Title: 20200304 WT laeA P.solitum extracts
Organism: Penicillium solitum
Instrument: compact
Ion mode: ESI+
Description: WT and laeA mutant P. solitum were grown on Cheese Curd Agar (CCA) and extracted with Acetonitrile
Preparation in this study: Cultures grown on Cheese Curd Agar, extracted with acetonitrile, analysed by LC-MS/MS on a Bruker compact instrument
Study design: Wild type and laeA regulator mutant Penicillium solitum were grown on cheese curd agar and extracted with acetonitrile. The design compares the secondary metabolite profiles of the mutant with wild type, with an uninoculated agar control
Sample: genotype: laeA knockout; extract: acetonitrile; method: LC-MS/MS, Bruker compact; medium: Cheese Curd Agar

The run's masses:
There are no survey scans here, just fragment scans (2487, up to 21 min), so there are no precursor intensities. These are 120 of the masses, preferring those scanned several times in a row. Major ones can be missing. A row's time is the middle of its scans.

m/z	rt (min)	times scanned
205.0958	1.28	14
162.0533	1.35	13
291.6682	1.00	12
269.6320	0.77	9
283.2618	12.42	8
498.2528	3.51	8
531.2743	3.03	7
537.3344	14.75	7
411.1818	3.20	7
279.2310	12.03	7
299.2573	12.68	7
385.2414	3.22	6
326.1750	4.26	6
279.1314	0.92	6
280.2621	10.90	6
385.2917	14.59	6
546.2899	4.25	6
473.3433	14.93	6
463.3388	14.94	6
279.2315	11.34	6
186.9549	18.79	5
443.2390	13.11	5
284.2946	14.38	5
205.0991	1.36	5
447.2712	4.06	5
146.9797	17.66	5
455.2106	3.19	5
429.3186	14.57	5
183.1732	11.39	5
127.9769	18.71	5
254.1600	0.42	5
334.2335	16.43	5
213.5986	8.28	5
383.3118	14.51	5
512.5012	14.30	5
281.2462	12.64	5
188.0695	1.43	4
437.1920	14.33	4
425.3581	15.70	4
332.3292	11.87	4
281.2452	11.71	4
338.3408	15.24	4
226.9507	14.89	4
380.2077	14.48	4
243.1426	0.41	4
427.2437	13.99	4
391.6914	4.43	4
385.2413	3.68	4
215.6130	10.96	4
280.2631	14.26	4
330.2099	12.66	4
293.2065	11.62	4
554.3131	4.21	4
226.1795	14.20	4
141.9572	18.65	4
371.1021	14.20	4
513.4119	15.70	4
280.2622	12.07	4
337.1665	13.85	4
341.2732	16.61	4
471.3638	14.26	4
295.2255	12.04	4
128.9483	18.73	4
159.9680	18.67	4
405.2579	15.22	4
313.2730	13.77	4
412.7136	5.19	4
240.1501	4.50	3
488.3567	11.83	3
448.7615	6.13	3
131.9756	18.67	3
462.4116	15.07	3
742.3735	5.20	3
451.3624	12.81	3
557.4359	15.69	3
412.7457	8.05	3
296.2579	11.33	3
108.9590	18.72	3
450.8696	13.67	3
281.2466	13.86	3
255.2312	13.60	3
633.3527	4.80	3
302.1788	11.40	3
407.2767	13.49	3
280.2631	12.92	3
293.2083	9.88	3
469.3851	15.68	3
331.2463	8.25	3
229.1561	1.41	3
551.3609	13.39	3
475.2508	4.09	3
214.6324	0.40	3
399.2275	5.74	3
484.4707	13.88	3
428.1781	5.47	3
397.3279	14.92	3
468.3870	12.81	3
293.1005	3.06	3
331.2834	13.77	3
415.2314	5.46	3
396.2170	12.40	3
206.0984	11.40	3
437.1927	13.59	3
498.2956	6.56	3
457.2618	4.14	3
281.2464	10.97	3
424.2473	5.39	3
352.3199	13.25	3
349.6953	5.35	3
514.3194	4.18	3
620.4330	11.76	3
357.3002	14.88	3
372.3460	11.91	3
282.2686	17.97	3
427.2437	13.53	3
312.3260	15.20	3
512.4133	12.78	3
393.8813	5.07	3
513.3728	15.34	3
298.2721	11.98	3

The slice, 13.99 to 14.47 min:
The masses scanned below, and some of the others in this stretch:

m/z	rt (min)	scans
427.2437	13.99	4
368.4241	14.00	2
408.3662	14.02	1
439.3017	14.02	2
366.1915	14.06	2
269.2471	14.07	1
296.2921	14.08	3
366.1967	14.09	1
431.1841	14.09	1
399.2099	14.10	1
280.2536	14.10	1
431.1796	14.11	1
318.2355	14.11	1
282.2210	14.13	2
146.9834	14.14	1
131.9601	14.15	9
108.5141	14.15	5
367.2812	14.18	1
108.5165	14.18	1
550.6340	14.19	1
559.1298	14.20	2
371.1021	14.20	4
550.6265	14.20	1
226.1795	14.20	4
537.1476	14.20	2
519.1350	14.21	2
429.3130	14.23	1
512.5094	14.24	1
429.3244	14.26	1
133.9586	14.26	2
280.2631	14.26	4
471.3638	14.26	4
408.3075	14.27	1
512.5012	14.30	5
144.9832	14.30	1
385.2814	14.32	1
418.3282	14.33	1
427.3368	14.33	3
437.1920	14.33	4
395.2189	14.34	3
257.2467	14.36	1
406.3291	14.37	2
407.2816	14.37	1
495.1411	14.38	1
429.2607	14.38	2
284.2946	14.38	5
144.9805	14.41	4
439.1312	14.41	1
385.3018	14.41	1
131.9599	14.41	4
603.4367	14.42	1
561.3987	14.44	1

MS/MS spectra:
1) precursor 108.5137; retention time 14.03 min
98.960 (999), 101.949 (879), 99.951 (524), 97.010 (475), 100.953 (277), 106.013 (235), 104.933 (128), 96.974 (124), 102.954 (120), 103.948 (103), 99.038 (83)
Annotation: Reads as inorganic or metal-containing ion.

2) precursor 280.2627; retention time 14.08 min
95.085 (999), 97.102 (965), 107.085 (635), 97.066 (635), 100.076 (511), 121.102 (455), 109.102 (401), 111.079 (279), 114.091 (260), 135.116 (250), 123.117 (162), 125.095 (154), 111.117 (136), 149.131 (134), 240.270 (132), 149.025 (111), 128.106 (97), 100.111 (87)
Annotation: Best ion formula, uncertain: C18H34NO+. A better scan would help confirm this.
Annotated peaks:
95.085: C7H11+
97.066: C6H9O+
97.102: C7H13+
100.076: C5H10NO+
100.111: C6H14N+
107.085: C8H11+
109.102: C8H13+
111.079: C7H11O+
111.117: C8H15+
114.091: C6H12NO+
121.102: C9H13+
123.117: C9H15+
125.095: C8H13O+
128.106: C7H14NO+
135.116: C10H15+
149.131: C11H17+

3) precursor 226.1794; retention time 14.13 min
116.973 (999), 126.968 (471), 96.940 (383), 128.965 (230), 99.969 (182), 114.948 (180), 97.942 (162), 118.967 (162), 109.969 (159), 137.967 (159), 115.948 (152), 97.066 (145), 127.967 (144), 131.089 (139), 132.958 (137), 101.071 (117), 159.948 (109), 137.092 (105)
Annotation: Best ion formula, uncertain: C13H24NO2+. A better scan would help confirm this. Much of the strong signal is not assigned to this ion.

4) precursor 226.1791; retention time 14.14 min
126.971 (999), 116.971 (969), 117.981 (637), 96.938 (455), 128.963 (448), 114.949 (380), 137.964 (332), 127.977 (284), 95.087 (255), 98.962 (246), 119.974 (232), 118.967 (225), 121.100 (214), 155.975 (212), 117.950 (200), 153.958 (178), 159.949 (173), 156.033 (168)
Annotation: Best ion formula, uncertain: C13H24NO2+. A better scan would help confirm this. Much of the strong signal is not assigned to this ion.

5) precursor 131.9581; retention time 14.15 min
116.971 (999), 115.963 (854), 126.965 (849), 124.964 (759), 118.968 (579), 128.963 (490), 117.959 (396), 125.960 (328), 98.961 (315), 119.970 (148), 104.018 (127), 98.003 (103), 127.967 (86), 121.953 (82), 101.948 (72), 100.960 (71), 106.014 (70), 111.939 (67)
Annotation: Reads as inorganic or metal-containing ion.

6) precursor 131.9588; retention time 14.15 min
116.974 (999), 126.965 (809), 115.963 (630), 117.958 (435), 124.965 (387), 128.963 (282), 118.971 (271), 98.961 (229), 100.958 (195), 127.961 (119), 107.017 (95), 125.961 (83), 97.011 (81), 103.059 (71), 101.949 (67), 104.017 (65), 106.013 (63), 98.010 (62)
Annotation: Reads as inorganic or metal-containing ion.

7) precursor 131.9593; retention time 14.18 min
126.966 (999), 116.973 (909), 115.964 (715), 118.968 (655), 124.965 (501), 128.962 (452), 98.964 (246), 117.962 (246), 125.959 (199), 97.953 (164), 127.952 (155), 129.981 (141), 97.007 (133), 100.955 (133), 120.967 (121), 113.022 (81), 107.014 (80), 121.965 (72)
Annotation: Reads as inorganic or metal-containing ion.

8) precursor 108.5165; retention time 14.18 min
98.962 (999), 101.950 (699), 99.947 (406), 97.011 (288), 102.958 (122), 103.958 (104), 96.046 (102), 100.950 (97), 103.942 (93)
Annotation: Reads as inorganic or metal-containing ion.

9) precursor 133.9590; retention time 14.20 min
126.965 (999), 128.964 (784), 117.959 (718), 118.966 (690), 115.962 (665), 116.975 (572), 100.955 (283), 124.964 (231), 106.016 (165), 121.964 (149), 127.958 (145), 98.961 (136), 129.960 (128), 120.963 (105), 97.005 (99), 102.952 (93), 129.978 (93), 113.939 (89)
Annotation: Reads as inorganic or metal-containing ion.

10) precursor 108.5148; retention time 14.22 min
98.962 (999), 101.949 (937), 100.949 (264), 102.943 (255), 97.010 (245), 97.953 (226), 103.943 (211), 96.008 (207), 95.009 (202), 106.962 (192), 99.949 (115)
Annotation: Reads as inorganic or metal-containing ion. A better scan would help confirm this.

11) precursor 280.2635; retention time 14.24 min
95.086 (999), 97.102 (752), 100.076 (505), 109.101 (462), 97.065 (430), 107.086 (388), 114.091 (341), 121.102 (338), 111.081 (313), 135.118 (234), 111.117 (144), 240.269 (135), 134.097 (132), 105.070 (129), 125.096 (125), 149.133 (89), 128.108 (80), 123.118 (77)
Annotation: Best ion formula, uncertain: C18H34NO+. A better scan would help confirm this.
Annotated peaks:
95.086: C7H11+
97.065: C6H9O+
97.102: C7H13+
100.076: C5H10NO+
105.070: C8H9+
107.086: C8H11+
109.101: C8H13+
111.081: C7H11O+
111.117: C8H15+
114.091: C6H12NO+
121.102: C9H13+
123.118: C9H15+
125.096: C8H13O+
128.108: C7H14NO+
134.097: C9H12N+
135.118: C10H15+
149.133: C11H17+

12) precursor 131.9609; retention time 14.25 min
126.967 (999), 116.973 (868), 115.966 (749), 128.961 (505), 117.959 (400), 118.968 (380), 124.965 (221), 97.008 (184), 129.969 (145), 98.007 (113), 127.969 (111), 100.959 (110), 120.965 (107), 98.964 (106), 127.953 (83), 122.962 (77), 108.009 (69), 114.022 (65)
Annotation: Reads as inorganic or metal-containing ion.

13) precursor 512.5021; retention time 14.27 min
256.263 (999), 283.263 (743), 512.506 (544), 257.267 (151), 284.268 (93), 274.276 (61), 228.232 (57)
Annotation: The ion is C32H66NO3+.
Annotated peaks:
228.232: C14H30NO+
256.263: C16H34NO+
274.276: C16H36NO2+
283.263: C18H35O2+
512.506: C32H66NO3+ precursor

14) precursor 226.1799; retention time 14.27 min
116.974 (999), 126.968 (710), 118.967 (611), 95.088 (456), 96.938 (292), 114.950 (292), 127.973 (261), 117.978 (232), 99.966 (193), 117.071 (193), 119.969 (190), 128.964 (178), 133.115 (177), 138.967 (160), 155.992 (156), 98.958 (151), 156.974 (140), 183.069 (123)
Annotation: Best ion formula, uncertain: C13H24NO2+. A better scan would help confirm this. Much of the strong signal is not assigned to this ion.

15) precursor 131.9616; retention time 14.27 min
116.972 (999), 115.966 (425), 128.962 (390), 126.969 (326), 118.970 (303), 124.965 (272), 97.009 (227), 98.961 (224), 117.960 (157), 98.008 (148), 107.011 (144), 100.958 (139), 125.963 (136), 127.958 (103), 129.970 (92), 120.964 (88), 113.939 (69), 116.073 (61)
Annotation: Reads as inorganic or metal-containing ion.

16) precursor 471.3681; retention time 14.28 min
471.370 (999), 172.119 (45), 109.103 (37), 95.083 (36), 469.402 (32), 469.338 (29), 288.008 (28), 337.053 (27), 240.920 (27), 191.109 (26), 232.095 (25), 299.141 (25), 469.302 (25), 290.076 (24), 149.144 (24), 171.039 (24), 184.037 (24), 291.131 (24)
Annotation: Best ion formula, uncertain: C27H51O6+.

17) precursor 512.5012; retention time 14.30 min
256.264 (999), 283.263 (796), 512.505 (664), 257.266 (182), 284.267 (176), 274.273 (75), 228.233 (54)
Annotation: The ion is C32H66NO3+.
Annotated peaks:
228.233: C14H30NO+
256.264: C16H34NO+
274.273: C16H36NO2+
283.263: C18H35O2+
512.505: C32H66NO3+ precursor

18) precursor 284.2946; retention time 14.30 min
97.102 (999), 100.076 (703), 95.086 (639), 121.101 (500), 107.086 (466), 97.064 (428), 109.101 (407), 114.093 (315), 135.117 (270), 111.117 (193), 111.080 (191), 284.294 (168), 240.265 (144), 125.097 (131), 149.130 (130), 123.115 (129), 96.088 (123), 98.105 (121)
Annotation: Likely formula C18H37NO ([M+H]+, ion C18H38NO+).
Annotated peaks:
95.086: C7H11+
97.064: C6H9O+
97.102: C7H13+
100.076: C5H10NO+
107.086: C8H11+
109.101: C8H13+
111.080: C7H11O+
111.117: C8H15+
114.093: C6H12NO+
121.101: C9H13+
123.115: C9H15+
125.097: C8H13O+
135.117: C10H15+
284.294: C18H38NO+ precursor

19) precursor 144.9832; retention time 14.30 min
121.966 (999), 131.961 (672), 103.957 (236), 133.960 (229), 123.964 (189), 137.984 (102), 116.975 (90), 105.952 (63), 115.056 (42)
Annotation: Best ion formula, uncertain: C5H2N2NaS+. This spectrum alone may not be enough to confirm it. Much of the strong signal is not assigned to this ion.

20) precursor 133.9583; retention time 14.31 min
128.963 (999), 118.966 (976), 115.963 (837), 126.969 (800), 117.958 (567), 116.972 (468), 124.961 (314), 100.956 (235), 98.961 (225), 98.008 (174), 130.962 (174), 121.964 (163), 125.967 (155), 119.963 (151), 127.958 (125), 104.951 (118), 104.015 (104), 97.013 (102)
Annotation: Reads as inorganic or metal-containing ion.

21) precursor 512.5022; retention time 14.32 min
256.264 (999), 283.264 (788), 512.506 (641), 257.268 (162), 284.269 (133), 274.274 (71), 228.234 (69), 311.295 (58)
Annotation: The ion is C32H66NO3+.
Annotated peaks:
228.234: C14H30NO+
256.264: C16H34NO+
274.274: C16H36NO2+
283.264: C18H35O2+
311.295: C20H39O2+
512.506: C32H66NO3+ precursor

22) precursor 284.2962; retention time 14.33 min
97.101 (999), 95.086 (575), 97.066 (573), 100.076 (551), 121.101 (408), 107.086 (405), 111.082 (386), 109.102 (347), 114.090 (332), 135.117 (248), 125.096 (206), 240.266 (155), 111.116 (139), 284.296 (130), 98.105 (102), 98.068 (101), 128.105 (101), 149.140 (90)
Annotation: Likely formula C18H37NO ([M+H]+, ion C18H38NO+).
Annotated peaks:
95.086: C7H11+
97.066: C6H9O+
97.101: C7H13+
100.076: C5H10NO+
107.086: C8H11+
109.102: C8H13+
111.082: C7H11O+
111.116: C8H15+
114.090: C6H12NO+
121.101: C9H13+
125.096: C8H13O+
135.117: C10H15+
284.296: C18H38NO+ precursor

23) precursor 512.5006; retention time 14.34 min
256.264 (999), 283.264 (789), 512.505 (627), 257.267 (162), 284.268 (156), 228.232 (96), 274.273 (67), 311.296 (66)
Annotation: The ion is C32H66NO3+. A better scan would help confirm this.
Annotated peaks:
228.232: C14H30NO+
256.264: C16H34NO+
274.273: C16H36NO2+
283.264: C18H35O2+
311.296: C20H39O2+
512.505: C32H66NO3+ precursor

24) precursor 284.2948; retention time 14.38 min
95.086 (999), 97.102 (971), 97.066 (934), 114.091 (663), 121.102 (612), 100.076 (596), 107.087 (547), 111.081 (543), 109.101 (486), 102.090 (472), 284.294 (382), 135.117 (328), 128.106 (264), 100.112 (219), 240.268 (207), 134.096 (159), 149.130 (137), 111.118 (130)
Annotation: Likely formula C18H37NO ([M+H]+, ion C18H38NO+).
Annotated peaks:
95.086: C7H11+
97.066: C6H9O+
97.102: C7H13+
100.076: C5H10NO+
100.112: C6H14N+
102.090: C5H12NO+
107.087: C8H11+
109.101: C8H13+
111.081: C7H11O+
111.118: C8H15+
114.091: C6H12NO+
121.102: C9H13+
128.106: C7H14NO+
135.117: C10H15+
240.268: C16H34N+ loss of C2H4O
284.294: C18H38NO+ precursor

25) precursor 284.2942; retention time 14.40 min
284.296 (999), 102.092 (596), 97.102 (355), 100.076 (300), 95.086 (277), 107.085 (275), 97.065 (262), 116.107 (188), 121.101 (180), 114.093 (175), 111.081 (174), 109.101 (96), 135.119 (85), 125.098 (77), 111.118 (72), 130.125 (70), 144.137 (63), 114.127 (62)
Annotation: Likely formula C18H37NO ([M+H]+, ion C18H38NO+).
Annotated peaks:
95.086: C7H11+
97.065: C6H9O+
97.102: C7H13+
100.076: C5H10NO+
102.092: C5H12NO+
107.085: C8H11+
109.101: C8H13+
111.081: C7H11O+
111.118: C8H15+
114.093: C6H12NO+
114.127: C7H16N+
116.107: C6H14NO+
121.101: C9H13+
125.098: C8H13O+
130.125: C7H16NO+
144.137: C8H18NO+
284.296: C18H38NO+ precursor

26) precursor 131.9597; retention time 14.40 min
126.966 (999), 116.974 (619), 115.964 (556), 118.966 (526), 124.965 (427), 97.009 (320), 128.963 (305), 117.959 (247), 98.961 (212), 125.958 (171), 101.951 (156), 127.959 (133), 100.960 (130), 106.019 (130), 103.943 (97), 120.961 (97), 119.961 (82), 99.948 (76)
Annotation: Reads as inorganic or metal-containing ion.

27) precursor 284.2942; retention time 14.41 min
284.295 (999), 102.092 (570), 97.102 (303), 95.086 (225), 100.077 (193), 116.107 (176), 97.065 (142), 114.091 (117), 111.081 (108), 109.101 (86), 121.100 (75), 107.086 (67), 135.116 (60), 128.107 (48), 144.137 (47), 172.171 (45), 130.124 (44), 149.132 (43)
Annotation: Likely formula C18H37NO ([M+H]+, ion C18H38NO+).
Annotated peaks:
95.086: C7H11+
97.065: C6H9O+
97.102: C7H13+
100.077: C5H10NO+
102.092: C5H12NO+
107.086: C8H11+
109.101: C8H13+
111.081: C7H11O+
114.091: C6H12NO+
116.107: C6H14NO+
121.100: C9H13+
128.107: C7H14NO+
130.124: C7H16NO+
135.116: C10H15+
144.137: C8H18NO+
149.132: C11H17+
172.171: C10H22NO+
284.295: C18H38NO+ precursor

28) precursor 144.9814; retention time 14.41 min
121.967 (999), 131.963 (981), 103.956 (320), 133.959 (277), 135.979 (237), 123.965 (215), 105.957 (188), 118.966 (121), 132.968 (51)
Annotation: Reads as inorganic or metal-containing ion.

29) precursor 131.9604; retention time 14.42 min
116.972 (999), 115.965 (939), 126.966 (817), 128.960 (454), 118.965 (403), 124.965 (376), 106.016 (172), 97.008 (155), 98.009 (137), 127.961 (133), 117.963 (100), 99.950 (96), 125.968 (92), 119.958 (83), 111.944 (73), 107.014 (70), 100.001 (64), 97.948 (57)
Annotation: Reads as inorganic or metal-containing ion.

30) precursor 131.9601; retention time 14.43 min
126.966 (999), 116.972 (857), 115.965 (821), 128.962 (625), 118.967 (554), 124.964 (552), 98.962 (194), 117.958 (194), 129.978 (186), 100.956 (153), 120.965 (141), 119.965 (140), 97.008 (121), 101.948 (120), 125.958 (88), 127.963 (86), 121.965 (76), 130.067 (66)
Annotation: Reads as inorganic or metal-containing ion.

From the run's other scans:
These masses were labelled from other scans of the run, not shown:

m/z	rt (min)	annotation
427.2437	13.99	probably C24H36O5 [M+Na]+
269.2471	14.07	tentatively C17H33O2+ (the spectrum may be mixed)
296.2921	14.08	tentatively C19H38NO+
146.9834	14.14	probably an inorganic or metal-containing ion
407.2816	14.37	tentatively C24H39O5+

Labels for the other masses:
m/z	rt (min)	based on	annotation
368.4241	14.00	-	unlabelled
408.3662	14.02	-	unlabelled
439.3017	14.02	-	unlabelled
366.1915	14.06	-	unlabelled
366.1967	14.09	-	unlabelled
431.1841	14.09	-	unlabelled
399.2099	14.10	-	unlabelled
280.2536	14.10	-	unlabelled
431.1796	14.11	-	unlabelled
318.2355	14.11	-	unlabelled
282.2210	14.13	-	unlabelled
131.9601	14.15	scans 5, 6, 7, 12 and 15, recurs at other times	probably an inorganic or metal-containing ion (perhaps background, or a peak's tail)
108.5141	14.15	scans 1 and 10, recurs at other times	probably an inorganic or metal-containing ion (perhaps background, or a peak's tail)
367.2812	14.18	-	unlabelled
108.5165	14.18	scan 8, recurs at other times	probably an inorganic or metal-containing ion (perhaps background, or a peak's tail)
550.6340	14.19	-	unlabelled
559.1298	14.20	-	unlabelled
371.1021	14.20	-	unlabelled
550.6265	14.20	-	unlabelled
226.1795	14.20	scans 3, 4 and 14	tentatively C13H24NO2+ (the spectrum may be mixed)
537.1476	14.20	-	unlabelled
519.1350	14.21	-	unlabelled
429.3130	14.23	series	likely an ethoxylated polymer, one of a series with steps of C2H4O
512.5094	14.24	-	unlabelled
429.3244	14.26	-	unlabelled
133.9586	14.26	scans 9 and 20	probably an inorganic or metal-containing ion
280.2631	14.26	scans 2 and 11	tentatively C18H34NO+
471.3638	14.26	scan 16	tentatively C27H51O6+
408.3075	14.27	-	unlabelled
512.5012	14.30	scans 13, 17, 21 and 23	C32H66NO3+
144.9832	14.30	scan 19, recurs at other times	tentatively C5H2N2NaS+ (the spectrum may be mixed) (perhaps background, or a peak's tail)
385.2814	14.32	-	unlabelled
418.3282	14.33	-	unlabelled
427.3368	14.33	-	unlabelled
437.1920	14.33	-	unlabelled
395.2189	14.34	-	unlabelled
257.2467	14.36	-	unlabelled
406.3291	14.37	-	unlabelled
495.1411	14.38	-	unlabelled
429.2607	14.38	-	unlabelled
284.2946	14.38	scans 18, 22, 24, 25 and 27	probably C18H37NO [M+H]+
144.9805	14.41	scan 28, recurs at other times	probably an inorganic or metal-containing ion (perhaps background, or a peak's tail)
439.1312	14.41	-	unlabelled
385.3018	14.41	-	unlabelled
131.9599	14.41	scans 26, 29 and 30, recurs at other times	probably an inorganic or metal-containing ion (perhaps background, or a peak's tail)
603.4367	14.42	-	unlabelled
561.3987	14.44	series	likely an ethoxylated polymer, one of a series with steps of C2H4O